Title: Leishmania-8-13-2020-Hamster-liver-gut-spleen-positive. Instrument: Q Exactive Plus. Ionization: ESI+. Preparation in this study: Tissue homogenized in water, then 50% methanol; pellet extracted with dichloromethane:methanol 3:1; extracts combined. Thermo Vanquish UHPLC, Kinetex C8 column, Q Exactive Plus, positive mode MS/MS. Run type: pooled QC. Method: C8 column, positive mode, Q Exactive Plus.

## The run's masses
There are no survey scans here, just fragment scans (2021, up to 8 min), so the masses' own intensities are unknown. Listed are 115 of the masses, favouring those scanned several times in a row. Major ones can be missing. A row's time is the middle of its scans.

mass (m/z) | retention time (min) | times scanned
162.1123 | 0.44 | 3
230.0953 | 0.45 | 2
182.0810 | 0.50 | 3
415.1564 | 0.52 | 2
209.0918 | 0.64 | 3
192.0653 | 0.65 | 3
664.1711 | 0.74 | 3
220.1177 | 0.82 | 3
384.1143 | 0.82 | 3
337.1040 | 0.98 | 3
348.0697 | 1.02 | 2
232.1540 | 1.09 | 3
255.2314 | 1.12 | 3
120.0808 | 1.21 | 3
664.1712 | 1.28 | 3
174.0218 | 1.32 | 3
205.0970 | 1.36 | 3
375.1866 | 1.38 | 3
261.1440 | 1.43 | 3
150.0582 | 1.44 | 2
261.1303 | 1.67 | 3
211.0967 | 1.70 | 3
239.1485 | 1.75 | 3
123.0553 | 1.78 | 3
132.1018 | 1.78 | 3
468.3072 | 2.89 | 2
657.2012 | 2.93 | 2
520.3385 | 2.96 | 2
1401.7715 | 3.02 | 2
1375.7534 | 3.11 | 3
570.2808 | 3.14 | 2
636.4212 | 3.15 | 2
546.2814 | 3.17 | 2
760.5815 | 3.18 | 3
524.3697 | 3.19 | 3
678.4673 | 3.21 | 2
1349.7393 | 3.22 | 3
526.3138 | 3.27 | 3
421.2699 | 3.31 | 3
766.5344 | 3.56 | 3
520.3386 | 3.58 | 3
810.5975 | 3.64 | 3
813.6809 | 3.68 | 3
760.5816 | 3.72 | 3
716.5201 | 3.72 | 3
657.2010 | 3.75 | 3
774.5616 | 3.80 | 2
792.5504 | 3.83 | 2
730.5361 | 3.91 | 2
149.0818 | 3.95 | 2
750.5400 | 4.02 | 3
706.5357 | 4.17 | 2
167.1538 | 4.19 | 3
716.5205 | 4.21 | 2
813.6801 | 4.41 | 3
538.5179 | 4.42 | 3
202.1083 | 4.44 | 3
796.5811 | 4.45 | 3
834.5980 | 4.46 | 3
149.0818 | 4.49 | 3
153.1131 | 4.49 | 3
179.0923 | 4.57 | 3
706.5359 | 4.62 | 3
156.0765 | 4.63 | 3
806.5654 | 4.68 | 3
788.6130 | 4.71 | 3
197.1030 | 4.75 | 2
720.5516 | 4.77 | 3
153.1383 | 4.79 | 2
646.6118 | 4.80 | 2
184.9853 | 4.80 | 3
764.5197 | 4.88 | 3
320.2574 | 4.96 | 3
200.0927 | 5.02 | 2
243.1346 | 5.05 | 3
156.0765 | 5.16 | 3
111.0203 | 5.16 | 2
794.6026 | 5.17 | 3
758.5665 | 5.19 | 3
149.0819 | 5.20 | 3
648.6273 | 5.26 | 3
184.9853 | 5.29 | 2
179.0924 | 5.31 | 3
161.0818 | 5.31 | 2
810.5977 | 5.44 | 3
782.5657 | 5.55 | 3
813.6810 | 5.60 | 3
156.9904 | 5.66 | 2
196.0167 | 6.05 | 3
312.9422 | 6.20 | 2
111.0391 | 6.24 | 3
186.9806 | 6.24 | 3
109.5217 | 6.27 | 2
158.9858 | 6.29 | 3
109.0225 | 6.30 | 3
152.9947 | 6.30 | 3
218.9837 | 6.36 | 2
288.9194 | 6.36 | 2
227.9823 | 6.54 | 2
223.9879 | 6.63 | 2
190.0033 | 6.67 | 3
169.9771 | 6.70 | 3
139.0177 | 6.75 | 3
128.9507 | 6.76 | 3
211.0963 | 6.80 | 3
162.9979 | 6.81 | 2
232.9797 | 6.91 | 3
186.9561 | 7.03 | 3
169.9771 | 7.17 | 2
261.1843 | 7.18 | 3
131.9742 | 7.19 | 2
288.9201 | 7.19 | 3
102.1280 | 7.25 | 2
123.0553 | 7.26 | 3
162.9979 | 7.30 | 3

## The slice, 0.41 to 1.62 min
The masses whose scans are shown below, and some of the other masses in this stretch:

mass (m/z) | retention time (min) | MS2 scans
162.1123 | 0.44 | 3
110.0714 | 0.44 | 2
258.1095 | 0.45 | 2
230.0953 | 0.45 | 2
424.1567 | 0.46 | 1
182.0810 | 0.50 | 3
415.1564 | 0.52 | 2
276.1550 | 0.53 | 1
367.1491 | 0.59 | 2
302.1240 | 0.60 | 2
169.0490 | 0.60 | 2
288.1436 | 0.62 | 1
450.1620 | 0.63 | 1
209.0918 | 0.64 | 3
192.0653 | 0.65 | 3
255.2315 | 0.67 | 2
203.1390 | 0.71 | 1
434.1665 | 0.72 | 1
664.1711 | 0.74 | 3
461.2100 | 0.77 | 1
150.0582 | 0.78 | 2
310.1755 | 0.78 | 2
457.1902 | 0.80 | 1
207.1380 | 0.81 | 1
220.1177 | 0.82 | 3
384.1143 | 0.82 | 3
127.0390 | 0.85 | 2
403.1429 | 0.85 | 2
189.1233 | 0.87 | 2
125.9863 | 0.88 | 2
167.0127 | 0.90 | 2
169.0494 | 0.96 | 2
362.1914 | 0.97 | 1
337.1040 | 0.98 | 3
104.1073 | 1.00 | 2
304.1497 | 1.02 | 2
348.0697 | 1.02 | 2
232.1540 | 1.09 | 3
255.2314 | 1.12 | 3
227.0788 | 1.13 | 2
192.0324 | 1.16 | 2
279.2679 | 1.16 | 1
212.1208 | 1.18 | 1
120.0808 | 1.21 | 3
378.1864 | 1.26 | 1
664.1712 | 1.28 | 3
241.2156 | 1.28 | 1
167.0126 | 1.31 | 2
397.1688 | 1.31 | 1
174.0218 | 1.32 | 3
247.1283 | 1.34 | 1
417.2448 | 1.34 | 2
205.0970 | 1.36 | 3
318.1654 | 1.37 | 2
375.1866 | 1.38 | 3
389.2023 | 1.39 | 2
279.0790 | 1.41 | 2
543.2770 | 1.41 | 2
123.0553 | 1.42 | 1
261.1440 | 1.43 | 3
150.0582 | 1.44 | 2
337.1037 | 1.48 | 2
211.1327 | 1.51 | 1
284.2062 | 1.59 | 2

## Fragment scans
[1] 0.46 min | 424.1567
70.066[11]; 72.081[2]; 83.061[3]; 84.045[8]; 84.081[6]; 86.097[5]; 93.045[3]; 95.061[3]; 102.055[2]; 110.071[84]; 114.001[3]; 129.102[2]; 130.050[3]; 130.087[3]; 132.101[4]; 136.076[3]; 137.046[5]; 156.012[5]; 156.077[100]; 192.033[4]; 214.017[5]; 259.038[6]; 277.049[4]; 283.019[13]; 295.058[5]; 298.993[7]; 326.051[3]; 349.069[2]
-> By mass alone: 156.077 C6H10N3O2+, 110.071 C5H8N3+, 86.097 C5H12N+, 84.081 C5H10N+, 84.045 C4H6NO+, 70.066 C4H8N+.

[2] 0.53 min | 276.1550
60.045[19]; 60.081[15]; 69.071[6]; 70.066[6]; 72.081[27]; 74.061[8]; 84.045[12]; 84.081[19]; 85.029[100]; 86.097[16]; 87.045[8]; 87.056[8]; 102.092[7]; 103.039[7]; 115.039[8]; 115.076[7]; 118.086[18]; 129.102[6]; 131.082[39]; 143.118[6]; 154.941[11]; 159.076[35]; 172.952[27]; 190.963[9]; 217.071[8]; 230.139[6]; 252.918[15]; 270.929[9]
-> [M+H]+ of C11H21N3O5; a weak lead is Ser-Ala-Val, CC(NC(=O)C(N)CO)C(=O)NC(C(=O)O)C(C)C or something close to it. Estimated probability 0.51.
Peak formulas, by exact mass: 159.076 C6H11N2O3+; 143.118 C7H15N2O+; 131.082 C5H11N2O2+; 129.102 C6H13N2O+; 118.086 C5H12NO2+; 115.076 C6H11O2+; 115.039 C5H7O3+; 103.039 C4H7O3+; 102.092 C5H12NO+; 87.056 C3H7N2O+; 87.045 C4H7O2+; 86.097 C5H12N+; 85.029 C4H5O2+; 84.081 C5H10N+; 84.045 C4H6NO+; 74.061 C3H8NO+; 72.081 C4H10N+; 70.066 C4H8N+; 69.071 C5H9+; 60.081 C3H10N+; 60.045 C2H6NO+

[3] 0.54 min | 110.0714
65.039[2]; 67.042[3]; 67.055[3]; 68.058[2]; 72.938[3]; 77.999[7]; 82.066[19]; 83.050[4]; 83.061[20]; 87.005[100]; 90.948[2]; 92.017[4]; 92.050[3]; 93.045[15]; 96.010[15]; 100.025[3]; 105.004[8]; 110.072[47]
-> Composition C5H8N3+; not identified further. May be an in-source fragment.

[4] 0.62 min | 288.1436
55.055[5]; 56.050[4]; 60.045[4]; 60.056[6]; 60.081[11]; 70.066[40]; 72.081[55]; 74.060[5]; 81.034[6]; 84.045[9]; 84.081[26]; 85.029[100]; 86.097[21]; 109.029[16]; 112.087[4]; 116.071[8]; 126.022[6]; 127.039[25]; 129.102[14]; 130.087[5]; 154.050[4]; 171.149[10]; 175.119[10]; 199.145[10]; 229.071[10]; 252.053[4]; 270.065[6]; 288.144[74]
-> Best ion formula, uncertain: C13H22NO6+. A better scan would help confirm this. Estimated probability 0.80.
Peak formulas, by exact mass: 288.144 C13H22NO6+ (precursor); 229.071 C10H13O6+ loss of C3H9N; 130.087 C6H12NO2+; 127.039 C6H7O3+; 116.071 C5H10NO2+; 109.029 C6H5O2+; 86.097 C5H12N+; 85.029 C4H5O2+; 84.081 C5H10N+; 84.045 C4H6NO+; 81.034 C5H5O+; 74.060 C3H8NO+; 72.081 C4H10N+; 70.066 C4H8N+; 60.081 C3H10N+; 60.045 C2H6NO+; 56.050 C3H6N+; 55.055 C4H7+

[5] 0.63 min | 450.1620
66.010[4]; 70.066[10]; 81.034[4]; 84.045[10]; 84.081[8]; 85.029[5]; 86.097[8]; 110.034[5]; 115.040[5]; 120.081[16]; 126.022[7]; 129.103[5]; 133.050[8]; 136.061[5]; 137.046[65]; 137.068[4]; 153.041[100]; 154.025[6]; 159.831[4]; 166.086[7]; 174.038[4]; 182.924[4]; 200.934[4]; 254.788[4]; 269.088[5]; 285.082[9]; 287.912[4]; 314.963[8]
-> By mass alone: 129.103 C6H13N2O+, 120.081 C8H10N+, 86.097 C5H12N+, 84.081 C5H10N+, 84.045 C4H6NO+, 70.066 C4H8N+.

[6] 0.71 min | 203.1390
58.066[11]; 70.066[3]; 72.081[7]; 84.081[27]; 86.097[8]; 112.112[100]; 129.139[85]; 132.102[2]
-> C9H19N2O3+; most likely C9H18N2O3 as [M+H]+. No structure assigned. Estimated probability 0.73.
Peak formulas, by exact mass: 129.139 C7H17N2+ loss of C2H2O3; 112.112 C7H14N+ loss of C2H5NO3; 86.097 C5H12N+; 84.081 C5H10N+; 72.081 C4H10N+; 58.066 C3H8N+

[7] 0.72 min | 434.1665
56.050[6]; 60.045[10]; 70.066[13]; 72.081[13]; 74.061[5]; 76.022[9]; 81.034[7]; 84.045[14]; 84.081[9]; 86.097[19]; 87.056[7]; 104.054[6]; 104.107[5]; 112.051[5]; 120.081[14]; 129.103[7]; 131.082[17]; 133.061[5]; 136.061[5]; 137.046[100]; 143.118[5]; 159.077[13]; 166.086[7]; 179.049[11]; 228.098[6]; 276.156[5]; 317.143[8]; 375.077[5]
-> By mass alone: 159.077 C6H11N2O3+, 131.082 C5H11N2O2+, 129.103 C6H13N2O+, 120.081 C8H10N+, 104.107 C5H14NO+, 87.056 C3H7N2O+, 86.097 C5H12N+, 84.081 C5H10N+, 84.045 C4H6NO+, 81.034 C5H5O+, 72.081 C4H10N+, 70.066 C4H8N+, 60.045 C2H6NO+, 56.050 C3H6N+. Candidate ion formulas, none certain: C19H24N5O7+ 0.21.

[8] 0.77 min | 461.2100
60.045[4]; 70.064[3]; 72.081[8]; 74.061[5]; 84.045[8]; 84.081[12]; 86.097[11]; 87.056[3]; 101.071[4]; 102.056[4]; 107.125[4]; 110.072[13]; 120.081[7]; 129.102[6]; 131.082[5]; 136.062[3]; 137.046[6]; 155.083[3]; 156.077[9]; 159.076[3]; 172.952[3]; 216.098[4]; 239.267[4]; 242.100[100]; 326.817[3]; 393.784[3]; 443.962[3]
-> Tentatively pantothenic acid, CC(C)(CO)C(O)C(=O)NCCC(=O)O (C9H17NO5, [2M+Na]+). This ion alone may not settle the call. Estimated probability 0.66.
Peak formulas, by exact mass: 242.100 C9H17NNaO5+; 137.046 C4H9O5+; 131.082 C5H11N2O2+; 129.102 C6H13N2O+; 120.081 C8H10N+; 86.097 C5H12N+; 84.081 C5H10N+; 84.045 C4H6NO+; 74.061 C3H8NO+; 72.081 C4H10N+

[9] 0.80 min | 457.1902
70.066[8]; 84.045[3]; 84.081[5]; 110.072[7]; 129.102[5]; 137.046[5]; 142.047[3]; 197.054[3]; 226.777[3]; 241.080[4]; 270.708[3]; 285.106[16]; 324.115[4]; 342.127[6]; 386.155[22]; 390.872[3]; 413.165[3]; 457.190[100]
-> By mass alone: 110.072 C5H8N3+, 84.081 C5H10N+, 84.045 C4H6NO+, 70.066 C4H8N+.

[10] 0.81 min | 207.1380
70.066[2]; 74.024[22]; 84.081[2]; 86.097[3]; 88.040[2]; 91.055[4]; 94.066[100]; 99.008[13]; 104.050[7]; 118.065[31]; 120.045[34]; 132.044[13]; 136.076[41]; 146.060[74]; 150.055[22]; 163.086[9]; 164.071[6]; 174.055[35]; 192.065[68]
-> No confident match or formula.

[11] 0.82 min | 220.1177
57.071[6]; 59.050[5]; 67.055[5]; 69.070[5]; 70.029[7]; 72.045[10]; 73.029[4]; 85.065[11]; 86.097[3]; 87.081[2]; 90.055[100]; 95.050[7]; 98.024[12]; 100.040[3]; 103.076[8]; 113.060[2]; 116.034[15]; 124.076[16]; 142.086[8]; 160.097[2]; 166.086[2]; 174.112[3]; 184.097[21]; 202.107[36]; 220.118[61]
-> Elutes with scan 8, and together they fit one molecule, C9H17NO5, as [2M+Na]+ there and [M+H]+ here. Level 2: pantothenic acid | C9H17NO5 | [M+H]+ | CC(C)(CO)C(O)C(=O)NCCC(=O)O.
Peak formulas, by exact mass: 220.118 C9H18NO5+ (precursor); 202.107 C9H16NO4+ loss of H2O; 184.097 C9H14NO3+ loss of 2 H2O; 174.112 C8H16NO3+ loss of CH2O2; 166.086 C9H12NO2+ loss of 3 H2O; 160.097 C7H14NO3+ loss of C2H4O2; 142.086 C7H12NO2+ loss of C2H6O3; 124.076 C7H10NO+; 116.034 C4H6NO3+; 113.060 C6H9O2+; 103.076 C5H11O2+; 100.040 C4H6NO2+; 98.024 C4H4NO2+; 95.050 C6H7O+; 90.055 C3H8NO2+; 87.081 C5H11O+; 86.097 C5H12N+; 85.065 C5H9O+; 73.029 C3H5O2+; 72.045 C3H6NO+; 70.029 C3H4NO+; 69.070 C5H9+; 67.055 C5H7+; 59.050 C3H7O+; 57.071 C4H9+

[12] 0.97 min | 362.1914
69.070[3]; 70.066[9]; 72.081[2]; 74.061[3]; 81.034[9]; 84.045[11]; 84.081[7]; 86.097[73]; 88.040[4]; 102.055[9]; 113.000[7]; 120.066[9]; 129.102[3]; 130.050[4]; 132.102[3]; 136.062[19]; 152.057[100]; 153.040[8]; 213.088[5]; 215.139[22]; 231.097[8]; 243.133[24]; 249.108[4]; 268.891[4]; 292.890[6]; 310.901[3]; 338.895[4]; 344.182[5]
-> [M+H]+ of C15H27N3O7; a weak lead is Ile-Glu-Thr, CCC(C)C(N)C(=O)NC(CCC(=O)O)C(=O)NC(C(=O)O)C(C)O or something close to it. Estimated probability 0.52.
Structure candidates for C15H27N3O7 [M+H]+, most likely first: 42% Ile-Glu-Thr, CCC(C)C(N)C(=O)NC(CCC(=O)O)C(=O)NC(C(=O)O)C(C)O; 7% Leu-Glu-Thr, CC(C)CC(N)C(=O)NC(CCC(=O)O)C(=O)NC(C(=O)O)C(C)O; 51% none of these
Peak formulas, by exact mass: 344.182 C15H26N3O6+ loss of H2O; 243.133 C11H19N2O4+; 231.097 C9H15N2O5+; 215.139 C10H19N2O3+; 213.088 C9H13N2O4+; 153.040 C4H9O6+; 152.057 C4H10NO5+; 136.062 C4H10NO4+; 130.050 C5H8NO3+; 120.066 C4H10NO3+; 102.055 C4H8NO2+; 86.097 C5H12N+; 84.081 C5H10N+; 84.045 C4H6NO+; 81.034 C5H5O+; 70.066 C4H8N+

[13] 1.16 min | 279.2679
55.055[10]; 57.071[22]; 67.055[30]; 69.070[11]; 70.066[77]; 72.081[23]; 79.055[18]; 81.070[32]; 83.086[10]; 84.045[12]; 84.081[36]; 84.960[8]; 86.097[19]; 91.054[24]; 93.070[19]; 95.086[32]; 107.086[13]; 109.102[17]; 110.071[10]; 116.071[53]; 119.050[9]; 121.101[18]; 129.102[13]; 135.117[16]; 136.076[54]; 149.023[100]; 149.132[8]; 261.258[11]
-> Precursor loses H2O to 261.258. By mass alone: 135.117 C10H15+, 121.101 C9H13+, 109.102 C8H13+, 107.086 C8H11+, 95.086 C7H11+, 93.070 C7H9+, 83.086 C6H11+, 81.070 C6H9+, 79.055 C6H7+, 72.081 C4H10N+, 70.066 C4H8N+, 69.070 C5H9+, 67.055 C5H7+, 57.071 C4H9+, 55.055 C4H7+.

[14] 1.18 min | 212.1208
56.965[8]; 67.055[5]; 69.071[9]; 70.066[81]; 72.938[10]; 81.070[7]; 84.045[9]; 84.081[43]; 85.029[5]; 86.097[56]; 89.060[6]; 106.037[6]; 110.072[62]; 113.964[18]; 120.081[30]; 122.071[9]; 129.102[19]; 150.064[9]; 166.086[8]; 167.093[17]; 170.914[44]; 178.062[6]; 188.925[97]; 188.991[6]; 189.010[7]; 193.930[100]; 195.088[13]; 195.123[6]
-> By mass alone: 122.071 C6H8N3+, 120.081 C8H10N+, 110.072 C5H8N3+, 86.097 C5H12N+, 84.081 C5H10N+, 81.070 C6H9+, 70.066 C4H8N+, 69.071 C5H9+.

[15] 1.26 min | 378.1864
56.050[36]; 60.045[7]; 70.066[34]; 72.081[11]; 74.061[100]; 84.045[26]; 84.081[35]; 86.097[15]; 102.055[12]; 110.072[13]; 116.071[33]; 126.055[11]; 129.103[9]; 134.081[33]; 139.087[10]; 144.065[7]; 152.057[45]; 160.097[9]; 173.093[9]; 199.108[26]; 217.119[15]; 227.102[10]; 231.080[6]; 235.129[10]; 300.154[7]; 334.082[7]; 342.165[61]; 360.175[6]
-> C15H28N3O8+; most likely C15H27N3O8 as [M+H]+. No structure assigned. Estimated probability 0.81.
Peak formulas, by exact mass: 342.165 C15H24N3O6+ loss of 2 H2O; 235.129 C9H19N2O5+; 217.119 C9H17N2O4+; 199.108 C9H15N2O3+; 173.093 C7H13N2O3+; 160.097 C7H14NO3+; 152.057 C4H10NO5+; 144.065 C6H10NO3+; 139.087 C7H11N2O+; 134.081 C5H12NO3+; 129.103 C6H13N2O+; 126.055 C6H8NO2+; 116.071 C5H10NO2+; 110.072 C5H8N3+; 102.055 C4H8NO2+; 86.097 C5H12N+; 84.081 C5H10N+; 84.045 C4H6NO+; 74.061 C3H8NO+; 72.081 C4H10N+; 70.066 C4H8N+; 60.045 C2H6NO+; 56.050 C3H6N+

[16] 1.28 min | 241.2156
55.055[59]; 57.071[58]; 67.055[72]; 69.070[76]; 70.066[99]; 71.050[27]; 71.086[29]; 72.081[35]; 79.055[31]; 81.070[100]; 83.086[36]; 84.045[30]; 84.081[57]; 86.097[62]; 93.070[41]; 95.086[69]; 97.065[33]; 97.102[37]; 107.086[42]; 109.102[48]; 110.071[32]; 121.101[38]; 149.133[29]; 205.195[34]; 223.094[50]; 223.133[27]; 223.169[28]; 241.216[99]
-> Precursor loses 2 H2O to 205.195. By mass alone: 110.071 C5H8N3+, 109.102 C8H13+, 97.102 C7H13+, 97.065 C6H9O+, 95.086 C7H11+, 83.086 C6H11+, 81.070 C6H9+, 71.086 C5H11+, 71.050 C4H7O+, 69.070 C5H9+, 67.055 C5H7+, 57.071 C4H9+, 55.055 C4H7+.

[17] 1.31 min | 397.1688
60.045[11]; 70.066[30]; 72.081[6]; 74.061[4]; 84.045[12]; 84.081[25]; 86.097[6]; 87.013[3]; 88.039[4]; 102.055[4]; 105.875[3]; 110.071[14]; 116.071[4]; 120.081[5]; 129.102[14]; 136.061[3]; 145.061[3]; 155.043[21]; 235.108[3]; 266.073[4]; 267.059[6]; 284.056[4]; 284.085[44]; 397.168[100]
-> By mass alone: 145.061 C5H9N2O3+, 120.081 C8H10N+, 116.071 C5H10NO2+, 110.071 C5H8N3+, 102.055 C4H8NO2+, 88.039 C3H6NO2+, 86.097 C5H12N+, 84.081 C5H10N+, 84.045 C4H6NO+, 74.061 C3H8NO+, 72.081 C4H10N+, 70.066 C4H8N+, 60.045 C2H6NO+.

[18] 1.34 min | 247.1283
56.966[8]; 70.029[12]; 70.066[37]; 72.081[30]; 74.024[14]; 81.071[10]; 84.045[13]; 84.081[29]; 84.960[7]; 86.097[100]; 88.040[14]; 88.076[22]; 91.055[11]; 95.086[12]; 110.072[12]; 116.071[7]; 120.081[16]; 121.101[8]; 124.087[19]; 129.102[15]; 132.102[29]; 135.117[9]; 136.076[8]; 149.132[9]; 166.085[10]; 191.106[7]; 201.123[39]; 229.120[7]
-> C10H19N2O5+; most likely C10H18N2O5 as [M+H]+. No structure assigned. Estimated probability 0.92. Class: Carboxylic acids and derivatives.
Peak formulas, by exact mass: 201.123 C9H17N2O3+ loss of CH2O2; 136.076 C8H10NO+; 132.102 C6H14NO2+; 129.102 C6H13N2O+; 121.101 C9H13+; 120.081 C8H10N+; 116.071 C5H10NO2+; 95.086 C7H11+; 91.055 C7H7+; 88.076 C4H10NO+; 88.040 C3H6NO2+; 86.097 C5H12N+; 84.081 C5H10N+; 84.045 C4H6NO+; 81.071 C6H9+; 74.024 C2H4NO2+; 72.081 C4H10N+; 70.066 C4H8N+; 70.029 C3H4NO+

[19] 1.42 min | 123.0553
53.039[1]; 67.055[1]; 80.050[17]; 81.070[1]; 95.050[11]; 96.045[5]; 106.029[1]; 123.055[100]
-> Tentatively Nicotinamide, NC(=O)c1cccnc1 (C6H6N2O, [M+H]+). Estimated probability 0.62.
Structure candidates for C6H6N2O [M+H]+, most likely first: 62% Nicotinamide, NC(=O)c1cccnc1; 38% none of these
Peak formulas, by exact mass: 123.055 C6H7N2O+ (precursor); 106.029 C6H4NO+ loss of NH3; 96.045 C5H6NO+ loss of HCN; 80.050 C5H6N+ loss of HNCO; 67.055 C5H7+ loss of CN2O; 53.039 C4H5+ loss of C2H2N2O

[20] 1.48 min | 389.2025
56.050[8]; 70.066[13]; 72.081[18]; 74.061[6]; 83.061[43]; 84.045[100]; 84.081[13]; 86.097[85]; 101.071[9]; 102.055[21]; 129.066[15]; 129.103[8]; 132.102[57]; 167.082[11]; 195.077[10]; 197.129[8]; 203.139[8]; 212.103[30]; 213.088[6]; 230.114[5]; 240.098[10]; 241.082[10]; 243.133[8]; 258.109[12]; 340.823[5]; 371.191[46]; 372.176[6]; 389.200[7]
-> [M+H]+ of C16H28N4O7; a weak lead is Gln-Glu-Leu, CC(C)CC(NC(=O)C(CCC(=O)O)NC(=O)C(N)CCC(N)=O)C(=O)O or something close to it. Estimated probability 0.50.
Structure candidates for C16H28N4O7 [M+H]+, most likely first: 34% Gln-Glu-Leu, CC(C)CC(NC(=O)C(CCC(=O)O)NC(=O)C(N)CCC(N)=O)C(=O)O; 9% Gln-Glu-Ile, CCC(C)C(NC(=O)C(CCC(=O)O)NC(=O)C(N)CCC(N)=O)C(=O)O; 8% Glu-Gln-Leu, CC(C)CC(NC(=O)C(CCC(N)=O)NC(=O)C(N)CCC(=O)O)C(=O)O; 49% none of these
Peak formulas, by exact mass: 372.176 C16H26N3O7+ loss of NH3; 258.109 C10H16N3O5+; 241.082 C10H13N2O5+; 240.098 C10H14N3O4+; 230.114 C9H16N3O4+; 213.088 C9H13N2O4+; 212.103 C9H14N3O3+; 203.139 C9H19N2O3+; 197.129 C10H17N2O2+; 195.077 C9H11N2O3+; 167.082 C8H11N2O2+; 132.102 C6H14NO2+; 129.103 C6H13N2O+; 129.066 C5H9N2O2+; 102.055 C4H8NO2+; 101.071 C4H9N2O+; 86.097 C5H12N+; 84.081 C5H10N+; 84.045 C4H6NO+; 83.061 C4H7N2+; 74.061 C3H8NO+; 72.081 C4H10N+; 70.066 C4H8N+; 56.050 C3H6N+

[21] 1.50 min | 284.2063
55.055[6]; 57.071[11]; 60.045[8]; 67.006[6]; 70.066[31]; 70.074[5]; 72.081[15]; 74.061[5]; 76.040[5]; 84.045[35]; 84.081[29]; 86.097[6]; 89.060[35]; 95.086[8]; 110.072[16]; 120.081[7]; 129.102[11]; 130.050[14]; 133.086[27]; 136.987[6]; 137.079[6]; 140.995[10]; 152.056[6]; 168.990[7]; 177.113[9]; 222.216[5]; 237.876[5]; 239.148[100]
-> Best ion formula, uncertain: C12H30NO6+. A better scan would help confirm this. Estimated probability 0.79.
Peak formulas, by exact mass: 239.148 C10H23O6+ loss of C2H7N; 152.056 C4H10NO5+; 133.086 C6H13O3+; 95.086 C7H11+; 89.060 C4H9O2+; 57.071 C4H9+; 55.055 C4H7+

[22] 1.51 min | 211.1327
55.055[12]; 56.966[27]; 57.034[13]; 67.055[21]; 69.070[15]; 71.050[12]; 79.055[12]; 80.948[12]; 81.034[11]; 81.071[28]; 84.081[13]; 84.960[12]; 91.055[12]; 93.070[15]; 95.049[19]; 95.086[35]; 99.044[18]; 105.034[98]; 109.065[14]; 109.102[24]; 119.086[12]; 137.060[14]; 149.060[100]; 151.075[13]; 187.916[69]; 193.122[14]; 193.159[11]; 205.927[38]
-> Precursor loses H2O to 193.122. By mass alone: 119.086 C9H11+, 109.102 C8H13+, 99.044 C5H7O2+, 95.086 C7H11+, 93.070 C7H9+, 91.055 C7H7+, 81.071 C6H9+, 81.034 C5H5O+, 79.055 C6H7+, 71.050 C4H7O+, 69.070 C5H9+, 67.055 C5H7+, 57.034 C3H5O+, 55.055 C4H7+.

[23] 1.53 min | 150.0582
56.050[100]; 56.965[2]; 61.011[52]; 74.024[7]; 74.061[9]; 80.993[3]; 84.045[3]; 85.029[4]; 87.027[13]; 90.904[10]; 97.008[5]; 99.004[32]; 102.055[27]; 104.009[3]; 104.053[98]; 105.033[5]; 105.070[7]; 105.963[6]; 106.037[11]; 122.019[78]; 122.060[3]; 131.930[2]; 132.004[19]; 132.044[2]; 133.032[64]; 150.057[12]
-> Likely Methionine, CSCCC(N)C(=O)O (C5H11NO2S, [M+H]+). Estimated probability 0.75. Class: Carboxylic acids and derivatives.
Structure candidates for C5H11NO2S [M+H]+, most likely first: 75% Methionine, CSCCC(N)C(=O)O; 25% none of these
Peak formulas, by exact mass: 133.032 C5H9O2S+ loss of NH3; 104.053 C4H10NS+ loss of CH2O2; 102.055 C4H8NO2+ loss of CH4S; 87.027 C4H7S+ loss of CH5NO2; 85.029 C4H5O2+; 74.061 C3H8NO+ loss of C2H4OS; 74.024 C2H4NO2+ loss of C3H8S; 61.011 C2H5S+ loss of C3H7NO2; 56.050 C3H6N+ loss of C2H6O2S

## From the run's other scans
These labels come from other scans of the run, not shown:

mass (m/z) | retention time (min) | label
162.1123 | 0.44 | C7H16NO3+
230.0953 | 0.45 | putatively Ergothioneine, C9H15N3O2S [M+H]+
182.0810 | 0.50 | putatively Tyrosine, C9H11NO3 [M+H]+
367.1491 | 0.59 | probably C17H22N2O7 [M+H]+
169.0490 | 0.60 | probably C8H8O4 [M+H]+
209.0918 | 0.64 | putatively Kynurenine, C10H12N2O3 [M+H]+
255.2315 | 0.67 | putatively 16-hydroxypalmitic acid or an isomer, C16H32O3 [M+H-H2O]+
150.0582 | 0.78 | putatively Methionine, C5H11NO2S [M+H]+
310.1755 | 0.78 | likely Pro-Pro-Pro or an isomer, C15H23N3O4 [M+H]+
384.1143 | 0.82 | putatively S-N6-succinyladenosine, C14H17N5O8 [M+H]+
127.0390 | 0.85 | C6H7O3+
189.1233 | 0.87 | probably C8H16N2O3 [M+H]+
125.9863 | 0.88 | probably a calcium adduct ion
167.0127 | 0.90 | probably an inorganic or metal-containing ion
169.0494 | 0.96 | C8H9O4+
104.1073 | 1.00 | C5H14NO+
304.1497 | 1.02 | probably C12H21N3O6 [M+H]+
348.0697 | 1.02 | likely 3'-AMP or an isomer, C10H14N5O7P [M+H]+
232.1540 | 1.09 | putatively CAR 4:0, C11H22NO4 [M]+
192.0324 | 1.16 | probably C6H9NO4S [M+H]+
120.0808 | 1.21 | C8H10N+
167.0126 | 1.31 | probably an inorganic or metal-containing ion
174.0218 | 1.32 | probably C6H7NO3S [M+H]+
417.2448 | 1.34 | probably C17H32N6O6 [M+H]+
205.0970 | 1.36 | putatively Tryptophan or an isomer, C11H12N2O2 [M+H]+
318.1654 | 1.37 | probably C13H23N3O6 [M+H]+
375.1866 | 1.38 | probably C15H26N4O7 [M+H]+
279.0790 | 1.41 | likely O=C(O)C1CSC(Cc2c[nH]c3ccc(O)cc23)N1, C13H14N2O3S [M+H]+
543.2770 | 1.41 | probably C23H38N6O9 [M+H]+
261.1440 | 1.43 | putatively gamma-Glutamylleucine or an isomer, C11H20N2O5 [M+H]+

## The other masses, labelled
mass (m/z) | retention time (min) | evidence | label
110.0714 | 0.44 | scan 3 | probably C5H8N3+
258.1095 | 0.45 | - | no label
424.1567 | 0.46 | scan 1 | no label
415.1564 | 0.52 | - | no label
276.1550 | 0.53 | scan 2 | tentatively Ser-Ala-Val or an isomer, C11H21N3O5 [M+H]+
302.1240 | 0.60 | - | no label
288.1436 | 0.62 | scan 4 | tentatively C13H22NO6+
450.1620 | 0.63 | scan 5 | no label
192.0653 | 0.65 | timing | probably [M+H-NH3]+ of the molecule that gives 209.0918 (putatively Kynurenine)
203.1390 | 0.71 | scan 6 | probably C9H18N2O3 [M+H]+
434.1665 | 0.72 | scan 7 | no label
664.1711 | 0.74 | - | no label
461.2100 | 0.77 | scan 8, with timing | probably [2M+Na]+ of the molecule that gives 220.1177 (putatively pantothenic acid)
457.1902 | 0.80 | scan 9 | no label
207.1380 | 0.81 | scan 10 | no label
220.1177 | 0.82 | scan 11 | putatively pantothenic acid, C9H17NO5 [M+H]+
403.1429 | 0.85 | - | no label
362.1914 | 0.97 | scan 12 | tentatively Ile-Glu-Thr or an isomer, C15H27N3O7 [M+H]+
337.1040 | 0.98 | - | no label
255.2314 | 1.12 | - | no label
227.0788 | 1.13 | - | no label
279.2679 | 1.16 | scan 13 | no label
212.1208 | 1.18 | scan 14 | no label
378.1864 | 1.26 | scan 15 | probably C15H27N3O8 [M+H]+
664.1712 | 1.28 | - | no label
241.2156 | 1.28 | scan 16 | no label
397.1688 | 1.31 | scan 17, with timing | probably [M+Na]+ of the molecule that gives 375.1866 (C15H26N4O7)
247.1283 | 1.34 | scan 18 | probably C10H18N2O5 [M+H]+
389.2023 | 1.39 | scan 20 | tentatively Gln-Glu-Leu or an isomer, C16H28N4O7 [M+H]+
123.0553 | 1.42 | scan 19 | tentatively Nicotinamide, C6H6N2O [M+H]+
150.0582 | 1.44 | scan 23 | likely Methionine, C5H11NO2S [M+H]+
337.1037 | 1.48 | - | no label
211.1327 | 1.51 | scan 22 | no label
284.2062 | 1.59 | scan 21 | tentatively C12H30NO6+

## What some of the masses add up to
- At 0.64 min, 2 masses probably come from one molecule, putatively Kynurenine (C10H12N2O3): 209.0918 [M+H]+ and 192.0653 [M+H-NH3]+.
- At 0.82 min, 2 masses probably come from one molecule, putatively pantothenic acid (C9H17NO5): 220.1177 [M+H]+ and 461.2100 [2M+Na]+.
- At 1.38 min, 2 masses probably come from one molecule, C15H26N4O7: 375.1866 [M+H]+ and 397.1688 [M+Na]+.